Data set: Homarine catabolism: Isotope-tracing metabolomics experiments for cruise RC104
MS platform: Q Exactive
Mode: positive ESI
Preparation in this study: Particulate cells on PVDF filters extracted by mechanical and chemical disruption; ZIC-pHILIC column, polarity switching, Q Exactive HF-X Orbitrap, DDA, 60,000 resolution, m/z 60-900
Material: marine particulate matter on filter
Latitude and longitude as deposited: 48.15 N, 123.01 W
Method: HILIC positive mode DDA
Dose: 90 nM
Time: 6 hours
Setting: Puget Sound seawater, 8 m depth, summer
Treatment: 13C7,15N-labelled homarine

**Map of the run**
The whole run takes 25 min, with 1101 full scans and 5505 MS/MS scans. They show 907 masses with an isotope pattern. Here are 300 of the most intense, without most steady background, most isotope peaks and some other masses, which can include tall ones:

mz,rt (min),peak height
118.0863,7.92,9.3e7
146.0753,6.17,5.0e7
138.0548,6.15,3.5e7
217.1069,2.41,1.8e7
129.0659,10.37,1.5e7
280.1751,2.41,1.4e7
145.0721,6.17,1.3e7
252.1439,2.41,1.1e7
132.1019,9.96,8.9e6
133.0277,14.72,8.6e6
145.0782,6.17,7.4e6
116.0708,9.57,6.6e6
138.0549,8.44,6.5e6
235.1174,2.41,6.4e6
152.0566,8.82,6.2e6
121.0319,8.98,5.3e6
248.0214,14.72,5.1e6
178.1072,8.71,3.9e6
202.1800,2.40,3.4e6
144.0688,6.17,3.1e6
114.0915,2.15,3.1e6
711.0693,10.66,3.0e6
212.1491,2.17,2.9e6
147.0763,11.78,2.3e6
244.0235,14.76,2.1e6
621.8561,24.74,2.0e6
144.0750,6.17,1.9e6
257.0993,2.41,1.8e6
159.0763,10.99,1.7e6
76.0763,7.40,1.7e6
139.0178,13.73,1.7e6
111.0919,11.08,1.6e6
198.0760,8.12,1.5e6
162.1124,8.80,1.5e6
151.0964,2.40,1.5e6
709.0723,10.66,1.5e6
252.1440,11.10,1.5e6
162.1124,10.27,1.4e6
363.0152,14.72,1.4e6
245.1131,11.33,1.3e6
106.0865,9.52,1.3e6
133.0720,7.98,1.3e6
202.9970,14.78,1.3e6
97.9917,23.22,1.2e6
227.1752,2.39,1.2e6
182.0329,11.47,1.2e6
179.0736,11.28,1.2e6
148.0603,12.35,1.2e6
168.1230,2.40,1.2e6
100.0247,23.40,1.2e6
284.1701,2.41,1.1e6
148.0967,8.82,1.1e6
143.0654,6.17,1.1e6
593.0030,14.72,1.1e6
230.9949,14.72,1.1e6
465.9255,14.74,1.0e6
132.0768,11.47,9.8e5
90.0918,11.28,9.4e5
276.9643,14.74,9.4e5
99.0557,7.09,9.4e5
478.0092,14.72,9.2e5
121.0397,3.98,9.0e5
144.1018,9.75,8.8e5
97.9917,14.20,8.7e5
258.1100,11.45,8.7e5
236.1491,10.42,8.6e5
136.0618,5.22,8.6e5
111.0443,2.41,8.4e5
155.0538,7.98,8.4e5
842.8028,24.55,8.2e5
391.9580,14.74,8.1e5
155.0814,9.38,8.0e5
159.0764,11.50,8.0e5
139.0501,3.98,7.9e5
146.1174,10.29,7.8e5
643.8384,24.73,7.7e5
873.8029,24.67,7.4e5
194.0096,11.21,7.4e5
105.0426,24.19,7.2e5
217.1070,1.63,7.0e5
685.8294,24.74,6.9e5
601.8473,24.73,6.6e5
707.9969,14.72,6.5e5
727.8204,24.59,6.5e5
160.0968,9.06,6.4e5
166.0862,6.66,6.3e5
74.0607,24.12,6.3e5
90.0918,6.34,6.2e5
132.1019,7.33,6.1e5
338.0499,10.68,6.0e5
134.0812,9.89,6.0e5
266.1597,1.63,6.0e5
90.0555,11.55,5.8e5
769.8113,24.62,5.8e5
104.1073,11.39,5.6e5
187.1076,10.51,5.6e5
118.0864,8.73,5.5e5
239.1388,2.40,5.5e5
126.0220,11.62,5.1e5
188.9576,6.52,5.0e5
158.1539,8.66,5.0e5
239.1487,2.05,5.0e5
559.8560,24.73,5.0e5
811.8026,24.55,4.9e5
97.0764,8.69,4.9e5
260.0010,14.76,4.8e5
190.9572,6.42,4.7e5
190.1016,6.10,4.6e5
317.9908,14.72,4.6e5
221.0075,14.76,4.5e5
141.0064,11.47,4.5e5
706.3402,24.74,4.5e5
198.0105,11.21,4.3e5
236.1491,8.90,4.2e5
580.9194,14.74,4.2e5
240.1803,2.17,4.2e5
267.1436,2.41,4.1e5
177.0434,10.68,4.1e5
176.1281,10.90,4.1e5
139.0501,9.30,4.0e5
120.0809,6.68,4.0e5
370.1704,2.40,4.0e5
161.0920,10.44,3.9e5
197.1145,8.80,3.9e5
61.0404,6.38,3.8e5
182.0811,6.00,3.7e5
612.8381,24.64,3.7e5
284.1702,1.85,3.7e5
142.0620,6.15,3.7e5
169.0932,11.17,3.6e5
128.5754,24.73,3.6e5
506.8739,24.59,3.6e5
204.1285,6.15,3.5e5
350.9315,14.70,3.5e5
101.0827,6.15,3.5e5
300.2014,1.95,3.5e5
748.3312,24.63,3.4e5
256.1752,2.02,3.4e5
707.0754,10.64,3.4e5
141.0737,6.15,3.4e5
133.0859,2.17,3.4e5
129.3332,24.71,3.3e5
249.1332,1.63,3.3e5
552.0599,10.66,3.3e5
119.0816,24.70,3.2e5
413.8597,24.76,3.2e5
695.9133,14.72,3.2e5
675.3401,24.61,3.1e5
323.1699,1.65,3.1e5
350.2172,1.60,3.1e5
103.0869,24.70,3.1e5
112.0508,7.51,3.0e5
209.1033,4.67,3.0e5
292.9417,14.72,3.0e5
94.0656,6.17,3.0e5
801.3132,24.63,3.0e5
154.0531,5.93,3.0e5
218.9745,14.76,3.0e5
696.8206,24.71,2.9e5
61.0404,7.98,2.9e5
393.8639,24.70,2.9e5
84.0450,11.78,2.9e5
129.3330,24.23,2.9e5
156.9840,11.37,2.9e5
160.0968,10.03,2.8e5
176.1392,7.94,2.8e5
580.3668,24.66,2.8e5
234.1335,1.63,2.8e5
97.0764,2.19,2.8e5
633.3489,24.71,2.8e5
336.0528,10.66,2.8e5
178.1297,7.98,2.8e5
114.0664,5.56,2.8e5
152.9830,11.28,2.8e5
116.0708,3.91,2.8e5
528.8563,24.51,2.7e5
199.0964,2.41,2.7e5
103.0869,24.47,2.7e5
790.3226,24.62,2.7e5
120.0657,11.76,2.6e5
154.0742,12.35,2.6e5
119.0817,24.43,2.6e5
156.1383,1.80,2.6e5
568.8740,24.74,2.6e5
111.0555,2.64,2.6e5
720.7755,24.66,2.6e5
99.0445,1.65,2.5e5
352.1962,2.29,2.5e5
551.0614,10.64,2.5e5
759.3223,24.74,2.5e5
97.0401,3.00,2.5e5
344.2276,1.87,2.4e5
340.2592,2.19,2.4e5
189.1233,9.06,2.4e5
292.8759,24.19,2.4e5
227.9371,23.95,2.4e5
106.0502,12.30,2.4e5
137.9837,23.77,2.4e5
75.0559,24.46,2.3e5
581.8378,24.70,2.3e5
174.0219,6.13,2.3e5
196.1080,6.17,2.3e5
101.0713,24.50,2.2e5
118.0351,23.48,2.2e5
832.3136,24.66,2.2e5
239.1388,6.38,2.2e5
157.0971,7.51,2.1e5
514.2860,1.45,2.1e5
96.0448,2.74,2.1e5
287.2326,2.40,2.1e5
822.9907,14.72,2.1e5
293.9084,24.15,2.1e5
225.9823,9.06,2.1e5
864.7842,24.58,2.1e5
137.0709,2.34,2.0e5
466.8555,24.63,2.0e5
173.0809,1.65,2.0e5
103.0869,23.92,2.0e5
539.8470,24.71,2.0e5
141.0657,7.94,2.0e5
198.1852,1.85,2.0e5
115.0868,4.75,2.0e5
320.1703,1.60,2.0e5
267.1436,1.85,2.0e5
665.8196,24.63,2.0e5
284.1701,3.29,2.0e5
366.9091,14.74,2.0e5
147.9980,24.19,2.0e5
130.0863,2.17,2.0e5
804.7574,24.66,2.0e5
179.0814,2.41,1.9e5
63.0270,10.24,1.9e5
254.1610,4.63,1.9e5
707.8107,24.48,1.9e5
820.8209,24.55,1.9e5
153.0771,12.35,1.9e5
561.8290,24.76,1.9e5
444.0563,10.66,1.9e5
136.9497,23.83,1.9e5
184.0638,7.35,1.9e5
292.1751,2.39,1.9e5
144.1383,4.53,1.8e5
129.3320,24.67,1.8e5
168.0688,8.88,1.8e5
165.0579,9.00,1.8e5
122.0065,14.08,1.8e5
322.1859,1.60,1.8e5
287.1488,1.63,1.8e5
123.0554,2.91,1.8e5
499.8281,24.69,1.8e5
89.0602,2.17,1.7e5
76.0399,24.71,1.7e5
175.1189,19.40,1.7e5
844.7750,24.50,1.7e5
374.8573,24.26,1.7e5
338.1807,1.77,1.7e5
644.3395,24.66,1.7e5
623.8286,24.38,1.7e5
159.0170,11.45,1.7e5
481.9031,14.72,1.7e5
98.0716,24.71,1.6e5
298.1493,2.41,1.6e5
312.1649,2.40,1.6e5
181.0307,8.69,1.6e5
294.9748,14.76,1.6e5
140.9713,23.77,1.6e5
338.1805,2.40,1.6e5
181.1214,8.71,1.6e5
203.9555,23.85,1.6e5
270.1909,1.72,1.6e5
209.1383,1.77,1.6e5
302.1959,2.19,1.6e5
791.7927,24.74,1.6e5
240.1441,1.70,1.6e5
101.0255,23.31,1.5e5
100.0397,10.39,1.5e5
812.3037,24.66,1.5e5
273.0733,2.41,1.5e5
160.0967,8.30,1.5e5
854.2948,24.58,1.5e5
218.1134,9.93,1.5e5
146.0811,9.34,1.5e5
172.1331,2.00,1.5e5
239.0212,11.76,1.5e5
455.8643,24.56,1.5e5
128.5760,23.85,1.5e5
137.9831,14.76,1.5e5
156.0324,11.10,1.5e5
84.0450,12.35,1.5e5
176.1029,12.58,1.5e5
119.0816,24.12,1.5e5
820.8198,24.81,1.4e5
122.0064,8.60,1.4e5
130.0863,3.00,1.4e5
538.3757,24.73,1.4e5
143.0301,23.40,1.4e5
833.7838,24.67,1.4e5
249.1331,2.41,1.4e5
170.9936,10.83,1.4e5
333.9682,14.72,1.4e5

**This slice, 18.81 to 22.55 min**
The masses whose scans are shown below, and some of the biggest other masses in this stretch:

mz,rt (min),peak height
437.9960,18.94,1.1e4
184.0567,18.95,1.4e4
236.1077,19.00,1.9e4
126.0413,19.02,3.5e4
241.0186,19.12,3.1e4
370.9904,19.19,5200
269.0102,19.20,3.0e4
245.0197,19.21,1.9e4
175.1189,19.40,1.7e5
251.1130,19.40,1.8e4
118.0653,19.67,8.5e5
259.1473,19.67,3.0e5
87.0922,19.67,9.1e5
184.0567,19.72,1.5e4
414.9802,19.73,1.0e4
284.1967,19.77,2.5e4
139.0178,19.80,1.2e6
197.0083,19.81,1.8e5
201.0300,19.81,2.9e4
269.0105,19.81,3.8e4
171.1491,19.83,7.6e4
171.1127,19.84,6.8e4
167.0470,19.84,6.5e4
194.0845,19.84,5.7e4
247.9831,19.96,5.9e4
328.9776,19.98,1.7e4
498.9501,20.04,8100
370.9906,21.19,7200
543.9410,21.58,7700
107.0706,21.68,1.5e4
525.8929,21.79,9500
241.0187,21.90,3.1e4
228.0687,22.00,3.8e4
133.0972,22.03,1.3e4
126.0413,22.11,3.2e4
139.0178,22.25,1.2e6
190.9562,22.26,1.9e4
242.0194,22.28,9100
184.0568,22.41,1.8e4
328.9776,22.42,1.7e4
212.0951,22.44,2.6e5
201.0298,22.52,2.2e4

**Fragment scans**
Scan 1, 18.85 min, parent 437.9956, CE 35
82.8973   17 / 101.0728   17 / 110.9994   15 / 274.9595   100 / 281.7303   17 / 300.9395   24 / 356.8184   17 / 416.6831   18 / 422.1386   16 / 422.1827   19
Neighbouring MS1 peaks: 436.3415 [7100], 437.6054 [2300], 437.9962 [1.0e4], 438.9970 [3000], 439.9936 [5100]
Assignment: Likely inorganic or metal-containing ion.

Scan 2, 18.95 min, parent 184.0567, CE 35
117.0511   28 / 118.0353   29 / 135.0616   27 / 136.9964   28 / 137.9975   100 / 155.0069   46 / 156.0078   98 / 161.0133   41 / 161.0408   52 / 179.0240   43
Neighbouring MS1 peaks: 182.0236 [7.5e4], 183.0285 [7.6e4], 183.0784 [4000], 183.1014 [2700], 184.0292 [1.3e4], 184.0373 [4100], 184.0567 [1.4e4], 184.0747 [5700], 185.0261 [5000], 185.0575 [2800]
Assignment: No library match. Formula: undetermined. The spectrum may be mixed.

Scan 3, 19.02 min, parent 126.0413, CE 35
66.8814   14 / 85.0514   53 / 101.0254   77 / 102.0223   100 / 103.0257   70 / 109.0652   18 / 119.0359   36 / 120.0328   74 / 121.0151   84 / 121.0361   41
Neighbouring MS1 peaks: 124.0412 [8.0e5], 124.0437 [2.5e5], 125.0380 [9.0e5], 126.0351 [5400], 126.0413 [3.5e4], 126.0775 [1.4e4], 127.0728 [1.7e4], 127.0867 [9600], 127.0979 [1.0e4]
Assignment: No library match. Formula: undetermined.

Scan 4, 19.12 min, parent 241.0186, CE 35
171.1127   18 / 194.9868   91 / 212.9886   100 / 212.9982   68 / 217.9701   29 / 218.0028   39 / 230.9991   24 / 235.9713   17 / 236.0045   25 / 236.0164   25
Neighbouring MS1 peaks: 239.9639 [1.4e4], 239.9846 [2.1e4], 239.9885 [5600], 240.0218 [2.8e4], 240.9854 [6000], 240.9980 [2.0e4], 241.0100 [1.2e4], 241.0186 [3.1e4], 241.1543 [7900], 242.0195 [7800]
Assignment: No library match. Formula: undetermined. Losses from the precursor: C2H4 to 212.9886. The spectrum may be mixed.

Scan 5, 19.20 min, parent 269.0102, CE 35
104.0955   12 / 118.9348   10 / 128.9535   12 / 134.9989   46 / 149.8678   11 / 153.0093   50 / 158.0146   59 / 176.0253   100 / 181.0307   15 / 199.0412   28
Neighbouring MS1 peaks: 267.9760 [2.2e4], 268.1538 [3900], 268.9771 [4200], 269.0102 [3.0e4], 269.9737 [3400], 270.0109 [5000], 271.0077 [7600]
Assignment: Likely metal adduct ion.

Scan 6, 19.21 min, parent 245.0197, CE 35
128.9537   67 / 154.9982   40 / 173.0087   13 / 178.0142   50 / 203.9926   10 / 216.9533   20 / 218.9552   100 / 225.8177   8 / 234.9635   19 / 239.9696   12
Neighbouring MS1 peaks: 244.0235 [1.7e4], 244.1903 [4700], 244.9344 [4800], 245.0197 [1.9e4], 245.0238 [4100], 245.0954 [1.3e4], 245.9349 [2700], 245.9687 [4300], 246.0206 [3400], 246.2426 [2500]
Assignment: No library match. Formula: undetermined. The spectrum may be mixed.

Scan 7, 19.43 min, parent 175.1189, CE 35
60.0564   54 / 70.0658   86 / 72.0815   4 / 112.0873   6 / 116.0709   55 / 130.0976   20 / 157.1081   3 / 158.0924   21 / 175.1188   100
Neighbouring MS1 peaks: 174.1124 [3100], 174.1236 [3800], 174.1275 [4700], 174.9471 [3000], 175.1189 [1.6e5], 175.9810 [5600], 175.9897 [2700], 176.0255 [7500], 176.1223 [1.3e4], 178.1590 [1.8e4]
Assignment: [M+H]+, C6H14N4O2, C(CCNC(=N)N)C(N)C(=O)O, Arginine [level 2]. Belongs to Carboxylic acids and derivatives.
Peak assignments: 175.1188 C6H15N4O2+ (precursor); 158.0924 C6H12N3O2+ loss of NH3; 157.1081 C6H13N4O+ loss of H2O; 130.0976 C5H12N3O+ loss of CH3NO; 116.0709 C5H10NO2+ (piece *CCCC(N)C(=O)O); 112.0873 C5H10N3+ loss of CH5NO2; 72.0815 C4H10N+; 70.0658 C4H8N+

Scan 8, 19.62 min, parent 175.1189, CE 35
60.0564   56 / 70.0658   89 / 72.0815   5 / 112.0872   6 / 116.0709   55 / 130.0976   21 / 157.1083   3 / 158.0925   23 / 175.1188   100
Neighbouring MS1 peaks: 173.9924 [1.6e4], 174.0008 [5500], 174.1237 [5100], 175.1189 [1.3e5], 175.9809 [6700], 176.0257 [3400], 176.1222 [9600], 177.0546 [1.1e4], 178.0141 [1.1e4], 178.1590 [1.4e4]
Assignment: [M+H]+ of C6H14N4O2; best candidate, uncertain: Arginine, NC(N)=NCCCC(N)C(=O)O. Likely class: Carboxylic acids and derivatives.
Candidates for C6H14N4O2 [M+H]+, with the chance of each: Arginine, NC(N)=NCCCC(N)C(=O)O 70%; something else 30%
Peak assignments: 175.1188 C6H15N4O2+ (precursor); 158.0925 C6H12N3O2+ loss of NH3; 130.0976 C5H12N3O+ loss of CH3NO; 116.0709 C5H10NO2+ loss of CH5N3; 112.0872 C5H10N3+ loss of CH5NO2; 72.0815 C4H10N+; 70.0658 C4H8N+

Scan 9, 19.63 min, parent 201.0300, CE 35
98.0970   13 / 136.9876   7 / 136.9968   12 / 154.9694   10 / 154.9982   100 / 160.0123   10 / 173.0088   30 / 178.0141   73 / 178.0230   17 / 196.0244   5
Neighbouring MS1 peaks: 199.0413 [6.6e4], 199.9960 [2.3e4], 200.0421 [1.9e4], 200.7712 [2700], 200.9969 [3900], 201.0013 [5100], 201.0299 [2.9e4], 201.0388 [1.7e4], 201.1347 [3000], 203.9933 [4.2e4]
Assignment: Likely magnesium adduct ion: MgC6H11NO3S+. The spectrum may be mixed.

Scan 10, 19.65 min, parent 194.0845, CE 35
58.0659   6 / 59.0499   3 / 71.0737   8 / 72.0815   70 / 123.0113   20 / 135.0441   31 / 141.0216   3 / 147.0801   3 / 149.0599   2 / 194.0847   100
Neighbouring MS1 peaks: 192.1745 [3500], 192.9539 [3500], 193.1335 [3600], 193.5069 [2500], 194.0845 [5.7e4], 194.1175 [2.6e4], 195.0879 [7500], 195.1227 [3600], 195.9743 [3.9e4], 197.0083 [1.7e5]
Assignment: Ion formula probably C7H16NO3S+.
Peak assignments: 194.0847 C7H16NO3S+ (precursor); 123.0113 C3H7O3S+ loss of C4H9N; 72.0815 C4H10N+; 58.0659 C3H8N+

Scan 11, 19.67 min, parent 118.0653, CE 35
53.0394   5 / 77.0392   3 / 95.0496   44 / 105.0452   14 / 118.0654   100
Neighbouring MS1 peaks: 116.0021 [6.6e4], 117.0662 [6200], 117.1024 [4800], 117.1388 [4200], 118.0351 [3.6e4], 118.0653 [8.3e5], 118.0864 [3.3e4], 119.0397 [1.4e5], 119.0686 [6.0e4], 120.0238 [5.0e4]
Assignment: Ion formula probably C8H8N+.

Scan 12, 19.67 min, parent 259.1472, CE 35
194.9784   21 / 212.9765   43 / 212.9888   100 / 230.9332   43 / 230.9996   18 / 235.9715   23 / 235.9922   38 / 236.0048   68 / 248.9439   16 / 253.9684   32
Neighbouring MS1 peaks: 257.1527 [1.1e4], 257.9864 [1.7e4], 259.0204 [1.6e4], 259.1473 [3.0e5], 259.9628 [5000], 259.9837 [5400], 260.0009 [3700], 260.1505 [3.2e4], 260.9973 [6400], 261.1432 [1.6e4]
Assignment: Likely inorganic or metal-containing ion. A better scan would help confirm this.

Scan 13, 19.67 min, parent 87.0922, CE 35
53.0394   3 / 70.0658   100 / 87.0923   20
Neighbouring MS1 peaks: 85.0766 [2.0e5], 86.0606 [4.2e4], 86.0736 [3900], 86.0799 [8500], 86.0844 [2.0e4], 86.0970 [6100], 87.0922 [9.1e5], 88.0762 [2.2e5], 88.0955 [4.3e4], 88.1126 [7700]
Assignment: Likely formula C4H10N2 ([M+H]+, ion C4H11N2+).
Candidates for C4H10N2 [M+H]+, with the chance of each: 2-methylprop-1-ene-1,1-diamine, CC(C)=C(N)N 11%; 1-imino-2-methylpropan-2-amine, CC(C)(N)C=N 4%; but-3-ene-1,1-diamine, C=CCC(N)N 4%; 2-(methylideneamino)propan-2-amine, C=NC(C)(C)N 4%; pyrrolidin-3-amine, NC1CCNC1 3%; something else 74%
Peak assignments: 87.0923 C4H11N2+ (precursor); 70.0658 C4H8N+ loss of NH3

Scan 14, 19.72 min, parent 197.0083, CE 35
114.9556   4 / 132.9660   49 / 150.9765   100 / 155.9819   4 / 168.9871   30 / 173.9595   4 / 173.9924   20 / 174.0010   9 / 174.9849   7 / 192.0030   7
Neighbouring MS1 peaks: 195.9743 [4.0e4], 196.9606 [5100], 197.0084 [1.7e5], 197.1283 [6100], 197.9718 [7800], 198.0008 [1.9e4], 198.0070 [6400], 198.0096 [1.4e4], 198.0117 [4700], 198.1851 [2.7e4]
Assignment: Likely inorganic or metal-containing ion.

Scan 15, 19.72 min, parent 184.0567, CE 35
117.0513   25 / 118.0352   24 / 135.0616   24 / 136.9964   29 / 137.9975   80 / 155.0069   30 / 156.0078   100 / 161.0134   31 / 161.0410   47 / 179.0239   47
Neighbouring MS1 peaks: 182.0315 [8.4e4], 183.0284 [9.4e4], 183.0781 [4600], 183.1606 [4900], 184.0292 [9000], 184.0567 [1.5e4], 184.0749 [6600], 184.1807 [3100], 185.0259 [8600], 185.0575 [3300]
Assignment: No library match. Formula: undetermined. The spectrum may be mixed.

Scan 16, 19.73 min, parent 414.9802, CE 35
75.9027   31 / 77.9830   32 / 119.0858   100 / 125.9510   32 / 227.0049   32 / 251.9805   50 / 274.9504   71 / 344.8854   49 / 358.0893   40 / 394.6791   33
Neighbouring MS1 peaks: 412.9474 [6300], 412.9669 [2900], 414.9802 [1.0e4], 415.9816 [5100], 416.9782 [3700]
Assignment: Likely inorganic or metal-containing ion.

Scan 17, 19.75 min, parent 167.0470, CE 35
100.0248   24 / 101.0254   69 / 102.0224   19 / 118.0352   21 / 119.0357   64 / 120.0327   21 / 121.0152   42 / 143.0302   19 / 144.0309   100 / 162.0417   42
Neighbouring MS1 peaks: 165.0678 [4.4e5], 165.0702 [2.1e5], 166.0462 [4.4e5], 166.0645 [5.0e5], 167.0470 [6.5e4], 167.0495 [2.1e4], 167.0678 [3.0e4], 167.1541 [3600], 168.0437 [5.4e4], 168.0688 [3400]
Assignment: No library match. Formula: undetermined.

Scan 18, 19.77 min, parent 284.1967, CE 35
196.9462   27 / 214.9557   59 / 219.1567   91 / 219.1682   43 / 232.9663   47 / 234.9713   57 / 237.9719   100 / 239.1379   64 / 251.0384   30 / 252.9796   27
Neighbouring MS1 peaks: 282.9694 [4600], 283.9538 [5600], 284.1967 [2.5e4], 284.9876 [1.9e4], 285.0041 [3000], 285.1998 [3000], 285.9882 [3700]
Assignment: Likely inorganic or metal-containing ion. A better scan would help confirm this.

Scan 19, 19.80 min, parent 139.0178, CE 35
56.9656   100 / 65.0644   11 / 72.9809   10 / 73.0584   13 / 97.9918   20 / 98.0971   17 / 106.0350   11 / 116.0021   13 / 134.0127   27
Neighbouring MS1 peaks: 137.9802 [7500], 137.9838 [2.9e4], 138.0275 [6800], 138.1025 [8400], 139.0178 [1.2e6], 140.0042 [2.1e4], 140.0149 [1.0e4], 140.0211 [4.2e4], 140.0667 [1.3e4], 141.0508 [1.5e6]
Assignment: Likely calcium adduct ion: CaC4H7N2O+.

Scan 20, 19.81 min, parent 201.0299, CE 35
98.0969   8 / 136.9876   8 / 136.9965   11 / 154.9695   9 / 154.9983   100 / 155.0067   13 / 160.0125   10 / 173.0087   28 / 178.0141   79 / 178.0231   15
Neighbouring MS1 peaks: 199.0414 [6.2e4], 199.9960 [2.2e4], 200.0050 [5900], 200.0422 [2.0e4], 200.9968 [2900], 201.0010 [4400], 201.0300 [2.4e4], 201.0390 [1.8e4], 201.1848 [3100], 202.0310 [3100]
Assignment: Likely magnesium adduct ion: MgC6H11NO3S+. The spectrum may be mixed.

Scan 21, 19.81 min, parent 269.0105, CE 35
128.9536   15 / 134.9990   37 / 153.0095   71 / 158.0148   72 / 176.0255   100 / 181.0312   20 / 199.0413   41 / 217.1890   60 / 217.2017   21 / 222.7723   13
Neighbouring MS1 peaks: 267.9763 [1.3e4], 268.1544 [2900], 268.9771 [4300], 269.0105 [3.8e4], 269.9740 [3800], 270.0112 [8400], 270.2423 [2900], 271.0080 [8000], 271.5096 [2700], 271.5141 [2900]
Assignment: Likely metal adduct ion.

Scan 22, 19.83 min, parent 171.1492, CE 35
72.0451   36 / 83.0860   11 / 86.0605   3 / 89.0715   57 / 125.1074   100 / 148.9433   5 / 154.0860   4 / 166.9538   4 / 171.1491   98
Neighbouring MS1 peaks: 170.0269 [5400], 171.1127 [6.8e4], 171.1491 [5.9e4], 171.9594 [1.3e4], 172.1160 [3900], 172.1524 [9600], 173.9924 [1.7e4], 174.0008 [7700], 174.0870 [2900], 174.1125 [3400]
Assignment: Likely formula C9H18N2O ([M+H]+, ion C9H19N2O+). The spectrum may be mixed.
Peak assignments: 171.1491 C9H19N2O+ (precursor); 125.1074 C7H13N2+ loss of C2H6O; 89.0715 C3H9N2O+ loss of C6H10; 83.0860 C6H11+ loss of C3H8N2O; 72.0451 C3H6NO+ loss of C6H13N

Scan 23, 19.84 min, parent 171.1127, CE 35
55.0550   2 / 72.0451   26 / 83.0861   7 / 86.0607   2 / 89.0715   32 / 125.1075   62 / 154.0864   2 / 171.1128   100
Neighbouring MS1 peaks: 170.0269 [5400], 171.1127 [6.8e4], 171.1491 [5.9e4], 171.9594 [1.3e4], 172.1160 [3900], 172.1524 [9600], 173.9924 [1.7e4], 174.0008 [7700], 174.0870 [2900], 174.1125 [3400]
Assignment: Likely formula C8H14N2O2 ([M+H]+, ion C8H15N2O2+). Likely class: Carboxylic acids and derivatives.
Peak assignments: 171.1128 C8H15N2O2+ (precursor); 125.1075 C7H13N2+ loss of CH2O2; 89.0715 C3H9N2O+ loss of C5H6O; 83.0861 C6H11+ loss of C2H4N2O2; 72.0451 C3H6NO+ loss of C5H9NO

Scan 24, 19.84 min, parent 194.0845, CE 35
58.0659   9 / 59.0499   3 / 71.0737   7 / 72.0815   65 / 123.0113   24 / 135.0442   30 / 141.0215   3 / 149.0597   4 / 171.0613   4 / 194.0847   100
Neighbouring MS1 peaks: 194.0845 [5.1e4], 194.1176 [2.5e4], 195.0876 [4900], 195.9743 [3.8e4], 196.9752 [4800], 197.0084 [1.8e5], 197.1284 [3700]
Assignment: Ion formula probably C7H16NO3S+.
Peak assignments: 194.0847 C7H16NO3S+ (precursor); 123.0113 C3H7O3S+ loss of C4H9N; 72.0815 C4H10N+; 59.0499 C3H7O+; 58.0659 C3H8N+

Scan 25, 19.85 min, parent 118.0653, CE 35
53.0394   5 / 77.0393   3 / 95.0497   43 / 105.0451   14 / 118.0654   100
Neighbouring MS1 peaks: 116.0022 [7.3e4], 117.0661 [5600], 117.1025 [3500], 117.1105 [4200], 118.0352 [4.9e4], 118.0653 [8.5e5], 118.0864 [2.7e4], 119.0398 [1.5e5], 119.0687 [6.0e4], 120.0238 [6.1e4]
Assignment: Ion formula probably C8H8N+.

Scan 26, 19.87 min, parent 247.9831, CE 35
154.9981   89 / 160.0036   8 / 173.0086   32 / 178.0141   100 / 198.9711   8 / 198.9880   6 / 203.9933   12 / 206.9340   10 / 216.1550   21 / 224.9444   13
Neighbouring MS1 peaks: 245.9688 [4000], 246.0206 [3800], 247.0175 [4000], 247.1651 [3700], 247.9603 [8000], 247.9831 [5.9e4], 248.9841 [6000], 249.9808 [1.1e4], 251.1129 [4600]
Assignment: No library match. Formula: undetermined. Losses from the precursor: CO2 to 203.9933. Small ions: 173.0086 C6H5O6+.

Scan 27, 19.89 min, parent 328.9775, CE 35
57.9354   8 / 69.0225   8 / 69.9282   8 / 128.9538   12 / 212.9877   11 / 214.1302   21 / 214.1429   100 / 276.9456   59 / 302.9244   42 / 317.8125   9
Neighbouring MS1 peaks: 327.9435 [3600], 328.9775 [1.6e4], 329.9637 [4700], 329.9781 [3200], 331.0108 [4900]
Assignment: Likely inorganic or metal-containing ion. A better scan would help confirm this.

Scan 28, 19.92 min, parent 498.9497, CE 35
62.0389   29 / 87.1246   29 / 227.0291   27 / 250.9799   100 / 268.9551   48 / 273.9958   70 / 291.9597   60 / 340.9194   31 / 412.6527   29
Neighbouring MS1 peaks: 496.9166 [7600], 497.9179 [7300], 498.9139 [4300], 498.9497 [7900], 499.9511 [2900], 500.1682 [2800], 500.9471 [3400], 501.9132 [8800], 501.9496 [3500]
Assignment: Likely inorganic or metal-containing ion.

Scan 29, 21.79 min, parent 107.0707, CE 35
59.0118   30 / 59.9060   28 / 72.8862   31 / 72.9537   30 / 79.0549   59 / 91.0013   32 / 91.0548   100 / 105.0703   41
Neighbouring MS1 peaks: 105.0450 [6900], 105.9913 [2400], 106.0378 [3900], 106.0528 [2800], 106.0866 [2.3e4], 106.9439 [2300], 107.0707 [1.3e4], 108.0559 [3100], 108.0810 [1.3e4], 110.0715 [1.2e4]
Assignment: Ion formula probably C4H11O3+. The call may need more than this one scan. Some main peaks are unassigned, so the spectrum may be mixed.

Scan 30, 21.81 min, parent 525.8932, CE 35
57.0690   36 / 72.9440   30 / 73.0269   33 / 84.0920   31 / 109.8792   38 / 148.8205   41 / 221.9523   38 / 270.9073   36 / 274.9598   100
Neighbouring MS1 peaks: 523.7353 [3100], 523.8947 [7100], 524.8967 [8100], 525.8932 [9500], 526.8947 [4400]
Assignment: Likely inorganic or metal-containing ion.

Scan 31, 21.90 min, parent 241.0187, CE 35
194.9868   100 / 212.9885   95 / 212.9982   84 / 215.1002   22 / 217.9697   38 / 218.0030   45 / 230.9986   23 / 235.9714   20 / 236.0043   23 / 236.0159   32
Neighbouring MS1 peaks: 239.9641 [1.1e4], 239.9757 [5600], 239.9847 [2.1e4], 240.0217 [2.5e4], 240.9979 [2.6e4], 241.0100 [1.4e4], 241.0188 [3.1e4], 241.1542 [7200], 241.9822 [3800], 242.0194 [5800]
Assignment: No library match. Formula: undetermined. Losses from the precursor: C2H4 to 212.9885. The spectrum may be mixed.

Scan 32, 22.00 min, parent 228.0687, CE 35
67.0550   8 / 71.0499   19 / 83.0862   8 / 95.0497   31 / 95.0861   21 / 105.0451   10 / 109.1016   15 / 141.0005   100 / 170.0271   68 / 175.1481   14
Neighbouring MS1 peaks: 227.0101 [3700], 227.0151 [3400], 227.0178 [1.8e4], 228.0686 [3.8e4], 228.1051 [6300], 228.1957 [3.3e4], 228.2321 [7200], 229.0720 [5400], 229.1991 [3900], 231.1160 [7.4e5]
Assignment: Likely formula C10H13NO3S ([M+H]+, ion C10H14NO3S+). Likely class: Benzene and substituted derivatives.
Candidates for C10H13NO3S [M+H]+, with the chance of each: N-(3-oxobutyl)benzenesulfonamide, CC(=O)CCNS(=O)(=O)c1ccccc1 16%; something else 84%
Peak assignments: 170.0271 C7H8NO2S+ loss of C3H6O; 141.0005 C6H5O2S+ loss of C4H9NO; 109.1016 C8H13+; 95.0861 C7H11+; 95.0497 C6H7O+; 83.0862 C6H11+; 71.0499 C4H7O+; 67.0550 C5H7+

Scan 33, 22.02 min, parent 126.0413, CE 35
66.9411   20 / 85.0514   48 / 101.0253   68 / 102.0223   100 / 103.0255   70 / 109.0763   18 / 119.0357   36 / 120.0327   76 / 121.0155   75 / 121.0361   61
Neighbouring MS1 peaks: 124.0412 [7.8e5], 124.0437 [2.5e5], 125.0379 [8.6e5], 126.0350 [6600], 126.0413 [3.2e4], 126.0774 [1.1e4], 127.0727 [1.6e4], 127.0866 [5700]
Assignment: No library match. Formula: undetermined.

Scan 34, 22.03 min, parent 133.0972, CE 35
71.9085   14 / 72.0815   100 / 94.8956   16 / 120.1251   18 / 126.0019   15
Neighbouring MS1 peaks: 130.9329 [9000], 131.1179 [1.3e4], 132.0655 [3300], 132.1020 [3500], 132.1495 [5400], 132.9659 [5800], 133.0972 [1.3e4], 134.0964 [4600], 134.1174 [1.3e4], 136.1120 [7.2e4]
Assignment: Likely formula C5H12N2O2 ([M+H]+, ion C5H13N2O2+).
Peak assignments: 72.0815 C4H10N+ loss of CH3NO2

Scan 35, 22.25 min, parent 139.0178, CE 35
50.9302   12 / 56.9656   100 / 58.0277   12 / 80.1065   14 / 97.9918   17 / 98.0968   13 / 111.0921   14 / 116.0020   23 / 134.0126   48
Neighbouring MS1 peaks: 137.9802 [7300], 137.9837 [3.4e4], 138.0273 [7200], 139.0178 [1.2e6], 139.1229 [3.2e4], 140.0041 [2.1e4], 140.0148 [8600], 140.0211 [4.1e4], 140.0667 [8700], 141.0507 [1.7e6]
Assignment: Likely calcium adduct ion: CaC4H7N2O+.

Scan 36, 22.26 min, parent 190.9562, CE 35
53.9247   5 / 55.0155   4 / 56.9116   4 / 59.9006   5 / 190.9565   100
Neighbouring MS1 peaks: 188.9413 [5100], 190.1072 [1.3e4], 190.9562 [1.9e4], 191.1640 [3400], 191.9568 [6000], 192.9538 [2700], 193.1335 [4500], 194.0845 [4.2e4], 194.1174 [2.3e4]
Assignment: Likely inorganic or metal-containing ion.

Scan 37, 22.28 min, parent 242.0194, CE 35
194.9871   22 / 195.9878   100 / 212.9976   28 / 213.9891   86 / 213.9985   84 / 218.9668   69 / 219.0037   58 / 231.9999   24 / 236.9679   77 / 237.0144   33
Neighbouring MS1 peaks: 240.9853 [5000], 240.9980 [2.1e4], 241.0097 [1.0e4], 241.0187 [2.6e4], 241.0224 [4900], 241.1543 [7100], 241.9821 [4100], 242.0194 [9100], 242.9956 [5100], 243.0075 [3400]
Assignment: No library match. Formula: undetermined. Losses from the precursor: C2H4 to 213.9891.

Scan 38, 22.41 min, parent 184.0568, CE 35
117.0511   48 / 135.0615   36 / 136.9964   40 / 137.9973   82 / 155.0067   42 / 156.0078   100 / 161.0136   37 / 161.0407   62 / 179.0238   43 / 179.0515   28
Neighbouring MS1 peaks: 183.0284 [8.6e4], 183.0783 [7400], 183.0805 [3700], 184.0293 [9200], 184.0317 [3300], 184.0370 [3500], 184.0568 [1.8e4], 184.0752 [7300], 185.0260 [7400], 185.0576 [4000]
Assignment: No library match. Formula: undetermined. The spectrum may be mixed.

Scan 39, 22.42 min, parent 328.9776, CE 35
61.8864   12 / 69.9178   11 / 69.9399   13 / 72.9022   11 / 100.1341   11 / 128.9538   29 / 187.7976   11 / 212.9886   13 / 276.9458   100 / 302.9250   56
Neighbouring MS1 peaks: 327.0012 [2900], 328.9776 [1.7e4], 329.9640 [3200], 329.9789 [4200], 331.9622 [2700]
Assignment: Likely inorganic or metal-containing ion.

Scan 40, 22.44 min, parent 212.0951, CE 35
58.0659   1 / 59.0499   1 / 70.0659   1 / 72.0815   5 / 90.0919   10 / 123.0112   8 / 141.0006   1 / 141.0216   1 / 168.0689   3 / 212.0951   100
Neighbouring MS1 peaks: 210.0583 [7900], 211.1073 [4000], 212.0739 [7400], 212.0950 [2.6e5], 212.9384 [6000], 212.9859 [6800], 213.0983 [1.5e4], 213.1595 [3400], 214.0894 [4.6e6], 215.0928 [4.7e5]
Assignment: Composition C7H18NO4S+; not identified further.
Peak assignments: 212.0951 C7H18NO4S+ (precursor); 168.0689 C5H14NO3S+ loss of C2H4O; 141.0216 C3H9O4S+ loss of C4H9N; 123.0112 C3H7O3S+ loss of C4H11NO; 90.0919 C4H12NO+; 72.0815 C4H10N+; 70.0659 C4H8N+; 59.0499 C3H7O+; 58.0659 C3H8N+

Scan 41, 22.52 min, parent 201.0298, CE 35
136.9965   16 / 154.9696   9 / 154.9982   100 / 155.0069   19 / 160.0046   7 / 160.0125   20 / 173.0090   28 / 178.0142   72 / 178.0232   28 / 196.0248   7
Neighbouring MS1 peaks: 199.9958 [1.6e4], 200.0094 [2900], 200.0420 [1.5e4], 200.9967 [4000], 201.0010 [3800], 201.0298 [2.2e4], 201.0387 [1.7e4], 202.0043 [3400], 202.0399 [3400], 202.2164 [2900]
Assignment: Likely magnesium adduct ion: MgC6H11NO3S+. The spectrum may be mixed.

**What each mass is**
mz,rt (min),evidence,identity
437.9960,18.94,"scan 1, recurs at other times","probably an inorganic or metal-containing ion (perhaps background, or a peak's tail)"
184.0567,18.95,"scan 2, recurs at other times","unknown (perhaps background, or a peak's tail)"
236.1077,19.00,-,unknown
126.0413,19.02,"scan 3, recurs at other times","unknown (perhaps background, or a peak's tail)"
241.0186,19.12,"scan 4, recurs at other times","unknown (perhaps background, or a peak's tail)"
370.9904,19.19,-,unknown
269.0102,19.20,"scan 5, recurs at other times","probably a metal adduct ion (perhaps background, or a peak's tail)"
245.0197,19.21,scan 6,unknown
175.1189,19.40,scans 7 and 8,"putatively Arginine, C6H14N4O2 [M+H]+"
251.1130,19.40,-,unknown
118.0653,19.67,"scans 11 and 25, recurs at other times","tentatively C8H8N+ (perhaps background, or a peak's tail)"
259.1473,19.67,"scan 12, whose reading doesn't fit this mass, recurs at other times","unknown (perhaps background, or a peak's tail)"
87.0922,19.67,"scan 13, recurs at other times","probably C4H10N2 [M+H]+ (perhaps background, or a peak's tail)"
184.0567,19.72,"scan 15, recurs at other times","unknown (perhaps background, or a peak's tail)"
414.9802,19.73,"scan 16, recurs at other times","probably an inorganic or metal-containing ion (perhaps background, or a peak's tail)"
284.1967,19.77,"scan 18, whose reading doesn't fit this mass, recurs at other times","unknown (perhaps background, or a peak's tail)"
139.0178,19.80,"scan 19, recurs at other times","probably a calcium adduct ion (perhaps background, or a peak's tail)"
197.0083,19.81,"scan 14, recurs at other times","probably an inorganic or metal-containing ion (perhaps background, or a peak's tail)"
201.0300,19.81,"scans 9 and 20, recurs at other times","probably a magnesium adduct ion (perhaps background, or a peak's tail)"
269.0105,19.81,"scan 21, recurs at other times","probably a metal adduct ion (perhaps background, or a peak's tail)"
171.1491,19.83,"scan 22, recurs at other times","probably C9H18N2O [M+H]+ (the spectrum may be mixed) (perhaps background, or a peak's tail)"
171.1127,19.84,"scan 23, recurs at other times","probably C8H14N2O2 [M+H]+ (perhaps background, or a peak's tail)"
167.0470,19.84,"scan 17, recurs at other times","unknown (perhaps background, or a peak's tail)"
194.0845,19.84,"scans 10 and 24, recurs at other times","tentatively C7H16NO3S+ (perhaps background, or a peak's tail)"
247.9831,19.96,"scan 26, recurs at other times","unknown (perhaps background, or a peak's tail)"
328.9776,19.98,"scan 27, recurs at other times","probably an inorganic or metal-containing ion (perhaps background, or a peak's tail)"
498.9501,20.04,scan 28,probably an inorganic or metal-containing ion
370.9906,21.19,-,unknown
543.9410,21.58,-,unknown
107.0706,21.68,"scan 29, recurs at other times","tentatively C4H11O3+ (the spectrum may be mixed) (perhaps background, or a peak's tail)"
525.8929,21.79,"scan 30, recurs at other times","probably an inorganic or metal-containing ion (perhaps background, or a peak's tail)"
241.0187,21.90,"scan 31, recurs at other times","unknown (perhaps background, or a peak's tail)"
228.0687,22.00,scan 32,probably C10H13NO3S [M+H]+
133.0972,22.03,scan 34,probably C5H12N2O2 [M+H]+
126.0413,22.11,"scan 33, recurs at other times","unknown (perhaps background, or a peak's tail)"
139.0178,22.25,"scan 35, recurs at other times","probably a calcium adduct ion (perhaps background, or a peak's tail)"
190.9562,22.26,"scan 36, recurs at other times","probably an inorganic or metal-containing ion (perhaps background, or a peak's tail)"
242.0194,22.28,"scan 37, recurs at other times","unknown (perhaps background, or a peak's tail)"
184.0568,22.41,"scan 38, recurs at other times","unknown (perhaps background, or a peak's tail)"
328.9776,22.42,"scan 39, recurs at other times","probably an inorganic or metal-containing ion (perhaps background, or a peak's tail)"
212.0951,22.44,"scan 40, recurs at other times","C7H18NO4S+ (perhaps background, or a peak's tail)"
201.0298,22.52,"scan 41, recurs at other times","probably a magnesium adduct ion (perhaps background, or a peak's tail)"